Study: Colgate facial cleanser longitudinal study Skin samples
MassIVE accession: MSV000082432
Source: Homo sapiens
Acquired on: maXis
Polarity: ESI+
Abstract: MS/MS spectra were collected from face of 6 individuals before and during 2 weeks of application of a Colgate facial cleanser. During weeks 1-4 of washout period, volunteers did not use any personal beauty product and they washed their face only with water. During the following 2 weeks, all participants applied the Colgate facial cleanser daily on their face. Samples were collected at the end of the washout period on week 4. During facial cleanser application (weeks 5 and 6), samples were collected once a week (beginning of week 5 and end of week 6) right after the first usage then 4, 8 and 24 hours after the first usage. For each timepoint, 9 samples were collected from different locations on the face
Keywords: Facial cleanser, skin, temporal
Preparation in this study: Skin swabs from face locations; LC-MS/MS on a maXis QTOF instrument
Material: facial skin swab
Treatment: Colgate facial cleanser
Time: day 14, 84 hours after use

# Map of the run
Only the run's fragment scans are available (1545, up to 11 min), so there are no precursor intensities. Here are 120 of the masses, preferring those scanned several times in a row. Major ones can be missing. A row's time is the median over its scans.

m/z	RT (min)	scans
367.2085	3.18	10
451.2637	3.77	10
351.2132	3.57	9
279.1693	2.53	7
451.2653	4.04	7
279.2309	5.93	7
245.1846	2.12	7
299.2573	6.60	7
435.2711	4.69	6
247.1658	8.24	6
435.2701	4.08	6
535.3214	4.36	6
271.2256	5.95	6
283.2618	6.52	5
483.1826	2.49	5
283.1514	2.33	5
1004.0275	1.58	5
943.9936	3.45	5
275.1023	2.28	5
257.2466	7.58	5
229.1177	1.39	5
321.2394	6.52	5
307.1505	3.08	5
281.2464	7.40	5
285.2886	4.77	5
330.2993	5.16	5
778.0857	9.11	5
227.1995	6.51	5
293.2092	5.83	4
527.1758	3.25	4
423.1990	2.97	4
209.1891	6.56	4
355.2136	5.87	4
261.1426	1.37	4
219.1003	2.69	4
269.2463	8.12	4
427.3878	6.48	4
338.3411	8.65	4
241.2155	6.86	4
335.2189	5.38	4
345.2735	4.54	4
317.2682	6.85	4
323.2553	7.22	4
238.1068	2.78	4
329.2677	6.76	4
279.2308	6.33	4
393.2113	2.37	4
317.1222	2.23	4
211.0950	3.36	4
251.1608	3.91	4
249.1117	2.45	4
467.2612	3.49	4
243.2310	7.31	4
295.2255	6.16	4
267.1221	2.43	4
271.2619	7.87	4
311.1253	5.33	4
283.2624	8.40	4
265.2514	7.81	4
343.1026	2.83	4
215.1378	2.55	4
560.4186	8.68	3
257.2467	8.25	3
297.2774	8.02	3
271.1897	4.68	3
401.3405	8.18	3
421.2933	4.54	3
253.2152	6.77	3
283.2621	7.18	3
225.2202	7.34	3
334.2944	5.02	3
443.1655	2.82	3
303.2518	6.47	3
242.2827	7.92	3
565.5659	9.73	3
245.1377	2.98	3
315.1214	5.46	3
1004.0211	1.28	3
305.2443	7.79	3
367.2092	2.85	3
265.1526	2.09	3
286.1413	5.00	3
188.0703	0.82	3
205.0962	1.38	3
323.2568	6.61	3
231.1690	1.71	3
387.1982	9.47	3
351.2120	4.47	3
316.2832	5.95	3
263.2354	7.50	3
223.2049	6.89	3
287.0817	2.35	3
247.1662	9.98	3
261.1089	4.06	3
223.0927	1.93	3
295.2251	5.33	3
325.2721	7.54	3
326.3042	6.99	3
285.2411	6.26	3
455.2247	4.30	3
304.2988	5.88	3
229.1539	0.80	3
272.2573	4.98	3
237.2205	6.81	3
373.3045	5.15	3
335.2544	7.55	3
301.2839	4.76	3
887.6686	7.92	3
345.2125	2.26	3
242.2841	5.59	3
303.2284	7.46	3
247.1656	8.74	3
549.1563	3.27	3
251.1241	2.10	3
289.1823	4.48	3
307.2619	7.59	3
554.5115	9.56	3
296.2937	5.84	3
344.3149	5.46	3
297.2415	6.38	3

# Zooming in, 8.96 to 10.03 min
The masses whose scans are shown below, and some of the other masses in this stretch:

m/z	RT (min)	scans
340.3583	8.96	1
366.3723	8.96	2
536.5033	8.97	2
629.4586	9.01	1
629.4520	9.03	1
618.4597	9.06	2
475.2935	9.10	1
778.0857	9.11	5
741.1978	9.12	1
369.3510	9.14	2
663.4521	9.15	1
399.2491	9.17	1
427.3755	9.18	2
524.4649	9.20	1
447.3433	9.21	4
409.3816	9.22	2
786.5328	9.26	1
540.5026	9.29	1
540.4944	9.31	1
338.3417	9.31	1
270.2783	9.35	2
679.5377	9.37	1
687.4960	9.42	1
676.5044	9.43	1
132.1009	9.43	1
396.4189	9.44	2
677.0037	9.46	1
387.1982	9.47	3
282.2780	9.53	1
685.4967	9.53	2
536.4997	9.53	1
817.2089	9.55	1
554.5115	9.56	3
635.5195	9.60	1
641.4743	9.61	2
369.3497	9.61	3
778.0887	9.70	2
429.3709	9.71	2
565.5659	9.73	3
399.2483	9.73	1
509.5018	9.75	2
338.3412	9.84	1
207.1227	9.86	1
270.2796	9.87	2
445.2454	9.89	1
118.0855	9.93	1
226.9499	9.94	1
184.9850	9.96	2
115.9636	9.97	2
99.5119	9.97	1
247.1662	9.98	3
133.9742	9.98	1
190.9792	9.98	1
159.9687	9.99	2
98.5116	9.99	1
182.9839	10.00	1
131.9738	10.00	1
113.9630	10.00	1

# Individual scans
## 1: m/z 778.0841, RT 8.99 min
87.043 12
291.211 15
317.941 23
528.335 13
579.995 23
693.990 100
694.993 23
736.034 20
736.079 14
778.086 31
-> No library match. Formula: undetermined. Neutral losses: C3H6 to 736.034. Low-mass fragments fit 87.043 C4H7O2+.

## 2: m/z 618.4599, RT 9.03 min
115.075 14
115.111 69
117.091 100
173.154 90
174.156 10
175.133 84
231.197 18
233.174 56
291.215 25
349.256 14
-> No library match. Formula candidates: C33H64NO9+ 0.11.

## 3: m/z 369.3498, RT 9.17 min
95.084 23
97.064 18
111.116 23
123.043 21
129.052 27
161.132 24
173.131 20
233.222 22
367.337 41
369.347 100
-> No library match. Formula: undetermined. Low-mass fragments fit 161.132 C12H17+, 111.116 C8H15+.

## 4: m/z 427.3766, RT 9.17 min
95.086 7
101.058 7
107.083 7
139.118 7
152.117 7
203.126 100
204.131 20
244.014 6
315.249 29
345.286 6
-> Ion C26H51O4+, likely [M+H]+ of C26H50O4; structure open. (p = 0.87). Likely class: Fatty Acyls.
Peaks:
  95.086 C7H11+
  203.126 C10H19O4+
Ranked candidates for C26H50O4 [M+H]+:
  Dioctyl sebacate, CCCCCCCCOC(=O)CCCCCCCCC(=O)OCCCCCCCC (32%)
  bis (2ethylhexyl) sebacate, CCCCC(CC)COC(=O)CCCCCCCCC(=O)OCC(CC)CCCC (3%)
  bis(6-methylheptyl) decanedioate, CC(C)CCCCCOC(=O)CCCCCCCCC(=O)OCCCCCC(C)C (3%)
  bis(2-ethylhexyl) 2-ethyloctanedioate, CCCCC(CC)COC(=O)CCCCCC(CC)C(=O)OCC(CC)CCCC (3%)
  none of these (59%)

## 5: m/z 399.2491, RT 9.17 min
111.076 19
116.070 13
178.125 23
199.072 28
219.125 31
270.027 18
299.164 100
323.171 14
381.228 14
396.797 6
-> Ion formula C18H40O7P+; adduct and structure open. A better scan would help confirm this.

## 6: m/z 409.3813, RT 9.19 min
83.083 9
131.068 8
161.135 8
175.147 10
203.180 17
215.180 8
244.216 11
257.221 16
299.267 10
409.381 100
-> Ion formula C30H49+; adduct and structure open. A better scan would help confirm this.

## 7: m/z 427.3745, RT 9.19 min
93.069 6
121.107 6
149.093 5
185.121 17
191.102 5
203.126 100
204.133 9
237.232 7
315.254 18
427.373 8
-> Ion C26H51O4+, likely [M+H]+ of C26H50O4; structure open. A better scan would help confirm this. (p = 0.80).
Peaks:
  93.069 C7H9+
  203.126 C10H19O4+
  315.254 C18H35O4+ (C8H16 lost)
  427.373 C26H51O4+ (precursor)
Ranked candidates for C26H50O4 [M+H]+:
  Dioctyl sebacate, CCCCCCCCOC(=O)CCCCCCCCC(=O)OCCCCCCCC (23%)
  none of these (77%)

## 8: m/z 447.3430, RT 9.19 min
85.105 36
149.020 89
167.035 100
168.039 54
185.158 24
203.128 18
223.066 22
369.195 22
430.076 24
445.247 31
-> [M+H]+ of C28H46O4; a weak lead is CC(CC(=O)OCC(C)(C)C)C1CCC2C3C(O)CC4CC(=O)CCC4(C)C3CCC12C or something close to it. Much of the strong signal is not assigned to this ion.

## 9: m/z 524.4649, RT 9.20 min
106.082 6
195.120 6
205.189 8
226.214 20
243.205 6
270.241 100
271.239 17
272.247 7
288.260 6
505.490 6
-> Tentative composition C32H62NO4+. A better scan would help confirm this. (p = 0.72).
Peaks:
  270.241 C16H32NO2+

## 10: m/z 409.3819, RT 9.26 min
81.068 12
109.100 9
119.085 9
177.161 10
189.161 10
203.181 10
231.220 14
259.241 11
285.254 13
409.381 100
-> Tentative composition C30H49+.

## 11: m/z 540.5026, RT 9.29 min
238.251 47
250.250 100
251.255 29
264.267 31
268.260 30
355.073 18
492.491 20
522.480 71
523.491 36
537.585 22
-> Ion formula C33H66NO4+; adduct and structure open. A better scan would help confirm this. Much of the strong signal is not assigned to this ion.

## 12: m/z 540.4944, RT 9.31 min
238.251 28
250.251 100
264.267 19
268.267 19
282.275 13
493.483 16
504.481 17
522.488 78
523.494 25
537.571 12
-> Ion formula C33H66NO4+; adduct and structure open. (p = 0.91).
Peaks:
  238.251 C16H32N+
  250.251 C17H32N+
  264.267 C18H34N+
  522.488 C33H64NO3+ (H2O lost)

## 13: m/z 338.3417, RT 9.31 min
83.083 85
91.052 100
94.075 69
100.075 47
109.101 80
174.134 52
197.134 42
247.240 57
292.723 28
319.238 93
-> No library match. Formula: undetermined. Low-mass fragments fit 109.101 C8H13+.

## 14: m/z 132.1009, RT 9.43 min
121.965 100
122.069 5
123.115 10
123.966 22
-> Tentative composition C6H14NO2+. A better scan would help confirm this. Much of the strong signal is not assigned to this ion.

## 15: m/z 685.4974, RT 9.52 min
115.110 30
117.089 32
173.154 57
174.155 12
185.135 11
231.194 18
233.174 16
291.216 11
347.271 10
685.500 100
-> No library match. Formula: undetermined.

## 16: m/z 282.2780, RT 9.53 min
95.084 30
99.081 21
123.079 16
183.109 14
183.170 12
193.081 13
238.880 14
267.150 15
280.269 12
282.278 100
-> Tentative composition C18H36NO+.

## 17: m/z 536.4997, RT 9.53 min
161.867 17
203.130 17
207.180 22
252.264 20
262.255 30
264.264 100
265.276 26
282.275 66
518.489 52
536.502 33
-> Ion formula C34H66NO3+; adduct and structure open. A better scan would help confirm this.

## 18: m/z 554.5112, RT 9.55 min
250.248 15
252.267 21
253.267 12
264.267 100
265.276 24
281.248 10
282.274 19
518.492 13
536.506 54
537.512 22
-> Likely the lipid Cer 34:1;O3 (C34H67NO4, [M+H]+). (p = 0.75).
Peaks:
  252.267 C17H34N+
  264.267 C18H34N+
  281.248 C18H33O2+
  518.492 C34H64NO2+ (2 H2O lost)
  536.506 C34H66NO3+ (H2O lost)

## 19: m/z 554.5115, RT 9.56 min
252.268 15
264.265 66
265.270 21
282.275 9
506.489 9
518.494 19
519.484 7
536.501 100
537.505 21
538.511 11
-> Likely the lipid Cer 34:1;O3 (C34H67NO4, [M+H]+). A better scan would help confirm this. (p = 0.70).
Peaks:
  252.268 C17H34N+
  506.489 C33H64NO2+ (CH4O2 lost)
  518.494 C34H64NO2+ (2 H2O lost)
  536.501 C34H66NO3+ (H2O lost)

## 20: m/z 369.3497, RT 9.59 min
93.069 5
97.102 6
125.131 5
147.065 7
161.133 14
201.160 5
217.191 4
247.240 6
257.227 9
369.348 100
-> Ion formula C27H45+; adduct and structure open. A better scan would help confirm this.

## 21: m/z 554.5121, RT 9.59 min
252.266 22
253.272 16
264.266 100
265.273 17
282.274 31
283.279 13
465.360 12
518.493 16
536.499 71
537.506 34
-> Likely the lipid Cer 34:1;O3 (C34H67NO4, [M+H]+). (p = 0.75).
Peaks:
  264.266 C18H34N+
  518.493 C34H64NO2+ (2 H2O lost)
  536.499 C34H66NO3+ (H2O lost)

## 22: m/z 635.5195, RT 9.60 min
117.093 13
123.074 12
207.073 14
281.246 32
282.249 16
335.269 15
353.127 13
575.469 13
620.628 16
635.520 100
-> Tentative composition C37H72NaO6+. This ion alone may not settle the call.

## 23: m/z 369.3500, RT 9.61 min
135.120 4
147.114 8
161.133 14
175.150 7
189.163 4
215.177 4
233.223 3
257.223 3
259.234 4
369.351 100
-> Ion formula C27H45+; adduct and structure open.

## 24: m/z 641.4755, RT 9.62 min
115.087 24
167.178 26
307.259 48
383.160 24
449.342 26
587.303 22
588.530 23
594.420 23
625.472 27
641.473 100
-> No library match. Formula: undetermined. Low-mass fragments fit 167.178 C12H23+, 115.087 C5H11N2O+.

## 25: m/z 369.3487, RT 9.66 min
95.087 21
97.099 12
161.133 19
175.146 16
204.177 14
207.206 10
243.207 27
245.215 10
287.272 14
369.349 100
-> Ion formula C27H45+; adduct and structure open. A better scan would help confirm this.

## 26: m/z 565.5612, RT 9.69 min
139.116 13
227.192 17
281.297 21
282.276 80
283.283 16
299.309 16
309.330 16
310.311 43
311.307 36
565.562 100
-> Ion formula C36H73N2O2+; adduct and structure open. A better scan would help confirm this.

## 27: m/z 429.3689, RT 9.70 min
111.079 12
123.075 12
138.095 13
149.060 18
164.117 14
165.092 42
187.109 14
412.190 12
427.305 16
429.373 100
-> Ion formula C29H49O2+; adduct and structure open. A better scan would help confirm this.

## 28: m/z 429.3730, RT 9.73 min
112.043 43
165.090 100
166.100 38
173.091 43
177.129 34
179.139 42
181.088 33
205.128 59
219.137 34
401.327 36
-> Tentative composition C29H49O2+.

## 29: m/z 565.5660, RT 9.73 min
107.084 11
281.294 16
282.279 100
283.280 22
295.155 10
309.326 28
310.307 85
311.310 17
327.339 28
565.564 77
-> Likely N-[2-(hexadecanoylamino)ethyl]octadecanamide, CCCCCCCCCCCCCCCCCC(=O)NCCNC(=O)CCCCCCCCCCCCCCC or a close isomer (C36H72N2O2, [M+H]+). (p = 0.71).
Peaks:
  281.294 C18H37N2+
  282.279 C18H36NO+
  309.326 C20H41N2+
  327.339 C20H43N2O+
  565.564 C36H73N2O2+ (precursor)

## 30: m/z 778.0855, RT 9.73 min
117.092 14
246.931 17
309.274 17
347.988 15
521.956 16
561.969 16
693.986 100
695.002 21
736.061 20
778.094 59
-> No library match. Formula: undetermined. Low-mass fragments fit 117.092 C6H13O2+.

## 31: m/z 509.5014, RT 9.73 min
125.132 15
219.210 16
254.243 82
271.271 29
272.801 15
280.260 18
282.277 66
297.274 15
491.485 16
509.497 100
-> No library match. Formula: undetermined. Low-mass fragments fit 125.132 C9H17+.

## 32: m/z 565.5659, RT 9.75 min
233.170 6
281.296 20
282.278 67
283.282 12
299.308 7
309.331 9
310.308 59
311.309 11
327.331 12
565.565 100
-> Likely N-[2-(hexadecanoylamino)ethyl]octadecanamide, CCCCCCCCCCCCCCCCCC(=O)NCCNC(=O)CCCCCCCCCCCCCCC or a close isomer (C36H72N2O2, [M+H]+). (p = 0.74). Likely class: Fatty Acyls. A better scan would help confirm this.
Peaks:
  281.296 C18H37N2+
  282.278 C18H36NO+
  310.308 C20H40NO+
  565.565 C36H73N2O2+ (precursor)

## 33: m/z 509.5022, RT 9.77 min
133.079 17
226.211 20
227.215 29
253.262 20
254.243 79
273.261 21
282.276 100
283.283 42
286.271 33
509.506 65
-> Tentative composition C32H65N2O2+. A better scan would help confirm this. Much of the strong signal is not assigned to this ion.

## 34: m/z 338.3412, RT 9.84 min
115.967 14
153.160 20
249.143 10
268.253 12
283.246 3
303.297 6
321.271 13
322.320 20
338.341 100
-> Tentative composition C22H44NO+. A better scan would help confirm this.

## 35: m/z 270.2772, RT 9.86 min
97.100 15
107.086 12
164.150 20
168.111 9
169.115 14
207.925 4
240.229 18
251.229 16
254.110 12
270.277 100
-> Tentative composition C17H36NO+. A better scan would help confirm this.

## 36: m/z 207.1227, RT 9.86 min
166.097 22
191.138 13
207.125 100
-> Ion formula C10H15N4O+; adduct and structure open. A better scan would help confirm this. (p = 0.94).
Peaks:
  166.097 C8H12N3O+ (C2H3N lost)
  207.125 C10H15N4O+ (precursor)

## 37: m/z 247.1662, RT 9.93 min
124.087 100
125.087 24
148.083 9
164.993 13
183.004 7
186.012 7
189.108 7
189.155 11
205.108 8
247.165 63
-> Ion formula C12H19N6+; adduct and structure open. A better scan would help confirm this. (p = 0.97).
Peaks:
  124.087 C6H10N3+ (C6H9N3 lost)
  247.165 C12H19N6+ (precursor)

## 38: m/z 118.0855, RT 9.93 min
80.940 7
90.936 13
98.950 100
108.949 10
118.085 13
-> Tentative composition C5H12NO2+. Much of the strong signal is not assigned to this ion.

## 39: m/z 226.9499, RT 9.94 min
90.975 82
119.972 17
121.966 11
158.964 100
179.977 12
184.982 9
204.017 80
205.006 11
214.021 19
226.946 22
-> Reads as salt cluster ion. A better scan would help confirm this. (p = 0.94)

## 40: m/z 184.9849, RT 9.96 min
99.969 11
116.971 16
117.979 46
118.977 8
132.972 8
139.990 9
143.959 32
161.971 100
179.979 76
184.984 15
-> Reads as inorganic or metal-containing ion. (p = 0.80)

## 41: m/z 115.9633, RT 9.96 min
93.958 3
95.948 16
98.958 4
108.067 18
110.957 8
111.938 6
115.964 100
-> Reads as inorganic or metal-containing ion. A better scan would help confirm this. (p = 0.64)

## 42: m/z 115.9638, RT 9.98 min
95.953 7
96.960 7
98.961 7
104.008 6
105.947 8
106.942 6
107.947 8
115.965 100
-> Reads as inorganic or metal-containing ion. A better scan would help confirm this. (p = 0.75)

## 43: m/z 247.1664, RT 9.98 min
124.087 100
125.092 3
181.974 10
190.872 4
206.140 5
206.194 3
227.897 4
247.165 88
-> Ion formula C12H19N6+; adduct and structure open. A better scan would help confirm this. (p = 0.97).
Peaks:
  124.087 C6H10N3+ (C6H9N3 lost)
  206.140 C10H16N5+ (C2H3N lost)
  247.165 C12H19N6+ (precursor)

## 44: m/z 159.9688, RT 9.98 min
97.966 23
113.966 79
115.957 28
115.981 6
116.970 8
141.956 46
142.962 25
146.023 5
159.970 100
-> Reads as inorganic or metal-containing ion. (p = 0.80)

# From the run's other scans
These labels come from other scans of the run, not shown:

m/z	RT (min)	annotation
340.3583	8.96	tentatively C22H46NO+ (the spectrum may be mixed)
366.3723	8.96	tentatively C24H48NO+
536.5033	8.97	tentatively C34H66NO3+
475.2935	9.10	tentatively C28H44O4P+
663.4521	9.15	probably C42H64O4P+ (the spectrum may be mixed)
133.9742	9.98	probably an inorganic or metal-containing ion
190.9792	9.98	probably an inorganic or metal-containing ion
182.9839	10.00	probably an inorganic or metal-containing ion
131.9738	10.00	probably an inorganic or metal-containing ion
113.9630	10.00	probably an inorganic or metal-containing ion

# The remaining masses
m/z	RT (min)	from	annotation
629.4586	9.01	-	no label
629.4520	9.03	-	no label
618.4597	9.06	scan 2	no label
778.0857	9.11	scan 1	no label
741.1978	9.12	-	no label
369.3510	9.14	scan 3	no label
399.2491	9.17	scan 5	probably C18H40O7P+
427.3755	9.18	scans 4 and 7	probably C26H50O4 [M+H]+
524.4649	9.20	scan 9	tentatively C32H62NO4+
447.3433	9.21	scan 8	tentatively CC(CC(=O)OCC(C)(C)C)C1CCC2C3C(O)CC4CC(=O)CCC4(C)C3CCC12C or an isomer, C28H46O4 [M+H]+ (the spectrum may be mixed)
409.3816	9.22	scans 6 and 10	probably C30H49+
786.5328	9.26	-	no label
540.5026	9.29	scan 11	probably C33H66NO4+ (the spectrum may be mixed)
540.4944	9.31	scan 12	C33H66NO4+
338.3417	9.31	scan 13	no label
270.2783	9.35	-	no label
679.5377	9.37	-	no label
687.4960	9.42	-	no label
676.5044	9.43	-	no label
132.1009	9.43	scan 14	tentatively C6H14NO2+ (the spectrum may be mixed)
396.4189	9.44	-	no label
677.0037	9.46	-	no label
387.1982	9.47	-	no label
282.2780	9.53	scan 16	tentatively C18H36NO+
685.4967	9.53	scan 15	no label
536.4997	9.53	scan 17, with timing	probably [M+H-H2O]+ of the molecule that gives 554.5115 (likely Cer 34:1;O3)
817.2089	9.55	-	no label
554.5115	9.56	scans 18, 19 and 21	likely Cer 34:1;O3, C34H67NO4 [M+H]+
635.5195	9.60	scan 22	tentatively C37H72NaO6+
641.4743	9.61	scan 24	no label
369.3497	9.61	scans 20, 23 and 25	probably C27H45+
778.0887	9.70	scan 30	no label
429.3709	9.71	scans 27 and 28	probably C29H49O2+
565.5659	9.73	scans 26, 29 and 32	likely N-[2-(hexadecanoylamino)ethyl]octadecanamide or an isomer, C36H72N2O2 [M+H]+, usually a lab contaminant
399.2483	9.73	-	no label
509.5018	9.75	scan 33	tentatively C32H65N2O2+ (the spectrum may be mixed)
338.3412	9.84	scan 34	tentatively C22H44NO+
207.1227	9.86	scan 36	probably C10H15N4O+
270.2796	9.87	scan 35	tentatively C17H36NO+
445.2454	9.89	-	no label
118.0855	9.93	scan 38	tentatively C5H12NO2+ (the spectrum may be mixed)
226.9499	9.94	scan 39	probably a salt cluster ion
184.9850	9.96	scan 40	probably an inorganic or metal-containing ion
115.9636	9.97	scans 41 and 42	probably an inorganic or metal-containing ion
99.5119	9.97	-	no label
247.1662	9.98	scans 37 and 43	probably C12H19N6+
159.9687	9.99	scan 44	probably an inorganic or metal-containing ion
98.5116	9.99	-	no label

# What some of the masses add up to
- At 9.56 min, 2 masses probably come from one molecule, likely Cer 34:1;O3 (C34H67NO4): 554.5115 [M+H]+ and 536.4997 [M+H-H2O]+.